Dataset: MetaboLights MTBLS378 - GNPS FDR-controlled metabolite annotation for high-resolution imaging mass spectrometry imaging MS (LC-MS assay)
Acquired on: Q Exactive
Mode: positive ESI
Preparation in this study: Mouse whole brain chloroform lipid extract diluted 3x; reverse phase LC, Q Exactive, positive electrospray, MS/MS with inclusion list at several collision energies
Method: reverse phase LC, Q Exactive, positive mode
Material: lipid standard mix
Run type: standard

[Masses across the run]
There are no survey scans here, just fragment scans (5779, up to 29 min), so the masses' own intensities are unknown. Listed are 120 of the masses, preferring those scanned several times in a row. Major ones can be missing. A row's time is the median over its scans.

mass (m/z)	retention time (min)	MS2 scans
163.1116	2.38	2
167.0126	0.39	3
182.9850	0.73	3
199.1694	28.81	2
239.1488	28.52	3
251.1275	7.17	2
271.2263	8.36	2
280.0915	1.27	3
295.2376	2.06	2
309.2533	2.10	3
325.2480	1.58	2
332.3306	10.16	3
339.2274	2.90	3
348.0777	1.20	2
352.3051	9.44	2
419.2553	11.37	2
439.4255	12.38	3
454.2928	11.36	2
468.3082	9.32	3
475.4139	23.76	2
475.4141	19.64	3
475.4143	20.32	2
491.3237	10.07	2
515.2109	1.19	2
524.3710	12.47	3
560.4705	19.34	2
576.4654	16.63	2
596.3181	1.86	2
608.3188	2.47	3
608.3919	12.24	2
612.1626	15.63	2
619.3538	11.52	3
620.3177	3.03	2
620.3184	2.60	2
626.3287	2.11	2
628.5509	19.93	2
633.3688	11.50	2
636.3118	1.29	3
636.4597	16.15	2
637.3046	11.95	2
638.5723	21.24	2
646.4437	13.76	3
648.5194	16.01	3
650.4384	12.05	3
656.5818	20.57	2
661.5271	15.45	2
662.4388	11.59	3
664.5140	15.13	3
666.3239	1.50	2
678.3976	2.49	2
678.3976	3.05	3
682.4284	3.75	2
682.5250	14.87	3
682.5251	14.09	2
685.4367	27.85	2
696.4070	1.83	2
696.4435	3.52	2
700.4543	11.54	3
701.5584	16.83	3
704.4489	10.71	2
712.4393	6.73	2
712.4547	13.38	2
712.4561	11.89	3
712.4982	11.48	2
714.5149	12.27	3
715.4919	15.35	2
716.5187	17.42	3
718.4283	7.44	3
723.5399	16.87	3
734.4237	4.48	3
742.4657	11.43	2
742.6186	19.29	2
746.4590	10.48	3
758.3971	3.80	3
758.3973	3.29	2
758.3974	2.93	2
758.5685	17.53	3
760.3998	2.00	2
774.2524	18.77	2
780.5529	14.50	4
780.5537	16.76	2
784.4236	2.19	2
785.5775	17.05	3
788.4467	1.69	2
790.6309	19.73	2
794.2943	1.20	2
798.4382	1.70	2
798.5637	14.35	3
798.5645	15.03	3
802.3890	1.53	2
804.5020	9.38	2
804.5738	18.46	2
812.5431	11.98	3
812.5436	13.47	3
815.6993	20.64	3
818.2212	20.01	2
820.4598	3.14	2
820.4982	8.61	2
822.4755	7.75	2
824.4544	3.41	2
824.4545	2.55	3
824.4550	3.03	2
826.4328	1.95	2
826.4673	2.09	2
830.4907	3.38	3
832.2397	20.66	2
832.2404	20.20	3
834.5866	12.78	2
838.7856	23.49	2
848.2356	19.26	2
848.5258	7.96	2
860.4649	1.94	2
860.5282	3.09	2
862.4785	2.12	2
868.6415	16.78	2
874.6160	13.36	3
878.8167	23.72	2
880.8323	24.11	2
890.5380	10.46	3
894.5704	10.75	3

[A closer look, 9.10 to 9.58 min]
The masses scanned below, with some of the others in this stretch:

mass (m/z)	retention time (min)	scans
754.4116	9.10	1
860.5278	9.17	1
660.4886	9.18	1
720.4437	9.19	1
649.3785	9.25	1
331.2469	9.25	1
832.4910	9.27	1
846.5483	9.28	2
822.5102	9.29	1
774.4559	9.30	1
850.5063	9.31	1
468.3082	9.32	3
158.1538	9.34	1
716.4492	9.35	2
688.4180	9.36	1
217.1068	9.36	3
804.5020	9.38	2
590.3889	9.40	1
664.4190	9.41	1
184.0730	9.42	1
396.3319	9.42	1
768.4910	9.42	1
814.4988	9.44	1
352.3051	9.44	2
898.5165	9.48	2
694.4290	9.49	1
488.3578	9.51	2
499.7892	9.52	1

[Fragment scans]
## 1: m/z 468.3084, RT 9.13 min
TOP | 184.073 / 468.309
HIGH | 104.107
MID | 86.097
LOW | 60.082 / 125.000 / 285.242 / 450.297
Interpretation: LPC 14:0, C22H46NO7P, [M+H]+; lysophosphatidylcholine by its class-specific fragments.
Peak assignments: 468.309 precursor; 104.107 C5H14NO+; 86.097 C5H12N+; 60.082 C3H10N+

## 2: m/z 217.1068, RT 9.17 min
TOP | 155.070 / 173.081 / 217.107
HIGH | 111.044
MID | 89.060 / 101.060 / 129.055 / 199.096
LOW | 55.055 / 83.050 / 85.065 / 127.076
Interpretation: The ion is C10H17O5+. May be an in-source fragment.
Peak assignments: 217.107 precursor; 173.081 C8H13O4+ (C2H4O lost); 155.070 C8H11O3+ (C2H6O2 lost); 129.055 C6H9O3+ (C4H8O2 lost); 111.044 C6H7O2+; 101.060 C5H9O2+; 89.060 C4H9O2+; 83.050 C5H7O+; 55.055 C4H7+

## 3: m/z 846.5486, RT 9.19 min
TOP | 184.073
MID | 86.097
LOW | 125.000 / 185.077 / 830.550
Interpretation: A weak lead: PC 36:4;O4, C44H80NO12P, [M+H]+.
Peak assignments: 86.097 C5H12N+

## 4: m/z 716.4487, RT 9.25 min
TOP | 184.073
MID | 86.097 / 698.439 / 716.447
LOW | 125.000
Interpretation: Candidate ion formulas, none certain: C42H63NNaO7+ 0.59. The first would be C42H63NO7 as [M+Na]+. If C42H63NNaO7+: assigned product ions: 698.439 C42H61NNaO6+, 86.097 C5H12N+. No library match.

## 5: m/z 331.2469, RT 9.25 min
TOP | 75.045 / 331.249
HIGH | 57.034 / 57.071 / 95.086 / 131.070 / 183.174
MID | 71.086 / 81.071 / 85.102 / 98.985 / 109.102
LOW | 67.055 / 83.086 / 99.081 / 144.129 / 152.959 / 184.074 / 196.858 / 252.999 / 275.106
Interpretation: Best ion formula, uncertain: C18H35O5+.
Peak assignments: 331.249 precursor; 183.174 C12H23O+; 131.070 C6H11O3+; 109.102 C8H13+; 99.081 C6H11O+; 95.086 C7H11+; 85.102 C6H13+; 83.086 C6H11+; 81.071 C6H9+; 75.045 C3H7O2+; 71.086 C5H11+; 67.055 C5H7+; 57.071 C4H9+; 57.034 C3H5O+

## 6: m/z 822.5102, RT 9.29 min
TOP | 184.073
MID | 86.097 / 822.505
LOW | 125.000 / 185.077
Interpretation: Fragments are those of a phosphatidylcholine. Mass fits PC 40:12, C48H72NO8P, as [M+H]+.
Peak assignments: 822.505 precursor; 86.097 C5H12N+

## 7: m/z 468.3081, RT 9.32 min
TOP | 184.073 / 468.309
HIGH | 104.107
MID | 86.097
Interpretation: Fragments are those of a lysophosphatidylcholine. Mass fits LPC 14:0, C22H46NO7P, as [M+H]+.
Peak assignments: 468.309 precursor; 104.107 C5H14NO+; 86.097 C5H12N+

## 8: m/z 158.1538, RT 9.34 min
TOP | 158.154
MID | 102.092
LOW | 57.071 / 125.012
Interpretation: C9H20NO+; most likely C9H19NO as [M+H]+. No structure assigned.
Possible structures for C9H19NO [M+H]+ (probability): 0.14 N-tert-butyl-2,2-dimethylpropanamide, CC(C)(C)NC(=O)C(C)(C)C; 0.06 N,N-dibutylformamide, CCCCN(C=O)CCCC; 0.05 3-(tert-butylamino)pentan-2-one, CCC(NC(C)(C)C)C(C)=O; 0.75 none of these
Peak assignments: 158.154 precursor; 102.092 C5H12NO+ (C4H8 lost); 57.071 C4H9+

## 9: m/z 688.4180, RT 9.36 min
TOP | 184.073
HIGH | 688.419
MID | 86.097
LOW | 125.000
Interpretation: C35H63NO10P+; most likely C35H62NO10P as [M+H]+. No structure assigned.
Peak assignments: 688.419 precursor; 86.097 C5H12N+

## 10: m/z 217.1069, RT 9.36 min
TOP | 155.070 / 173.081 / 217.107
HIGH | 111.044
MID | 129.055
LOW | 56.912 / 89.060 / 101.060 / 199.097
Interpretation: [M+H]+ of C10H16O5; best candidate, uncertain: Lactone G (AA-DEG), O=C1CCCCC(=O)OCCOCCO1. This scan alone may not settle the call.
Possible structures for C10H16O5 [M+H]+ (probability): 0.58 Lactone G (AA-DEG), O=C1CCCCC(=O)OCCOCCO1; 0.42 none of these
Peak assignments: 217.107 precursor; 199.097 C10H15O4+ (H2O lost); 173.081 C8H13O4+ (C2H4O lost); 155.070 C8H11O3+ (C2H6O2 lost); 129.055 C6H9O3+ (C4H8O2 lost); 111.044 C6H7O2+; 101.060 C5H9O2+; 89.060 C4H9O2+

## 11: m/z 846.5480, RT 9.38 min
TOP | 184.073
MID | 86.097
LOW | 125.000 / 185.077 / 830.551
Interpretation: A weak lead: PC 36:4;O4, C44H80NO12P, [M+H]+.
Peak assignments: 86.097 C5H12N+

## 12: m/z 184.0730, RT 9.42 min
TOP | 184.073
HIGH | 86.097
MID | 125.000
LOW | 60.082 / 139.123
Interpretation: The ion is C5H15NO4P+. May be an in-source fragment.
Peak assignments: 86.097 C5H12N+ (H3PO4 lost); 60.082 C3H10N+

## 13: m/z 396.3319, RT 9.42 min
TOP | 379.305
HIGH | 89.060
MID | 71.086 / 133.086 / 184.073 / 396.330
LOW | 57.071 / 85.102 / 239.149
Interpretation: C20H46NO6+; most likely C20H42O6 as [M+NH4]+. No structure assigned.
Possible structures for C20H42O6 [M+NH4]+ (probability): 0.35 2-[2-[2-[2-(2-decoxyethoxy)ethoxy]ethoxy]ethoxy]ethanol, CCCCCCCCCCOCCOCCOCCOCCOCCO; 0.11 CC(C)CCCCCCCOCCOCCOCCOCCOCCO; 0.05 CCCCCCC(C)CCOCCOCCOCCOCCOCCO; 0.05 CCCCC(C)CCCCOCCOCCOCCOCCOCCO; 0.05 CCCCCCCC(C)COCCOCCOCCOCCOCCO; 0.39 none of these
Peak assignments: 396.330 precursor; 379.305 C20H43O6+ (NH3 lost); 239.149 C10H23O6+; 133.086 C6H13O3+; 89.060 C4H9O2+; 85.102 C6H13+; 71.086 C5H11+; 57.071 C4H9+

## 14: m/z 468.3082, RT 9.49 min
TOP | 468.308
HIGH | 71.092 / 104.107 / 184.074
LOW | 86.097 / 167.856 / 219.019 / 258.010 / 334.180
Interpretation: [M+H]+ of LPC 14:0, C22H46NO7P (rule-based lipid annotation).
Peak assignments: 468.308 precursor; 104.107 C5H14NO+; 86.097 C5H12N+

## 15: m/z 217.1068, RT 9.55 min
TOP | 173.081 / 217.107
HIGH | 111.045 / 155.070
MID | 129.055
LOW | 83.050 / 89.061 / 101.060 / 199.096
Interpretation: [M+H]+ of C10H16O5; best candidate, uncertain: Lactone G (AA-DEG), O=C1CCCCC(=O)OCCOCCO1.
Possible structures for C10H16O5 [M+H]+ (probability): 0.62 Lactone G (AA-DEG), O=C1CCCCC(=O)OCCOCCO1; 0.38 none of these
Peak assignments: 217.107 precursor; 173.081 C8H13O4+ (C2H4O lost); 155.070 C8H11O3+ (C2H6O2 lost); 129.055 C6H9O3+ (C4H8O2 lost); 111.045 C6H7O2+; 101.060 C5H9O2+; 89.061 C4H9O2+; 83.050 C5H7O+

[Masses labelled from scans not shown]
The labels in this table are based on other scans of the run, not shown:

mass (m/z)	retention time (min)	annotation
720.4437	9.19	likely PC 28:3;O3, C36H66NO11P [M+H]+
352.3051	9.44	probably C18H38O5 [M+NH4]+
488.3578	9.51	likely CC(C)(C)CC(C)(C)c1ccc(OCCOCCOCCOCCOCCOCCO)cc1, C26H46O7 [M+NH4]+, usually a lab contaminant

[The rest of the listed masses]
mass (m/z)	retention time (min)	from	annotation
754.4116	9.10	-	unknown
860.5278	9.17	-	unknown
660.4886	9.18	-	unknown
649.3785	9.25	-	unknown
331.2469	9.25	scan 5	tentatively C18H35O5+
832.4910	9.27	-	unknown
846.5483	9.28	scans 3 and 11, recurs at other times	tentatively PC 36:4;O4, C44H80NO12P [M+H]+ (perhaps background, or a peak's tail)
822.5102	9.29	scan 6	PC 40:12, C48H72NO8P [M+H]+
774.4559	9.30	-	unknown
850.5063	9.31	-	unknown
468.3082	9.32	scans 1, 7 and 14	LPC 14:0, C22H46NO7P [M+H]+
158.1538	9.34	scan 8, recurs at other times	probably C9H19NO [M+H]+ (perhaps background, or a peak's tail)
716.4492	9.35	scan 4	unknown
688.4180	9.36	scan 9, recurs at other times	probably C35H62NO10P [M+H]+ (perhaps background, or a peak's tail)
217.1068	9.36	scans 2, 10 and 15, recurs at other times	tentatively Lactone G (AA-DEG), C10H16O5 [M+H]+, usually a lab contaminant (perhaps background, or a peak's tail)
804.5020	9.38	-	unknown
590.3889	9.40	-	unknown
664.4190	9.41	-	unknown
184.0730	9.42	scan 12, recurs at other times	C5H15NO4P+ (perhaps background, or a peak's tail)
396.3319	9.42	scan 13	probably C20H42O6 [M+NH4]+
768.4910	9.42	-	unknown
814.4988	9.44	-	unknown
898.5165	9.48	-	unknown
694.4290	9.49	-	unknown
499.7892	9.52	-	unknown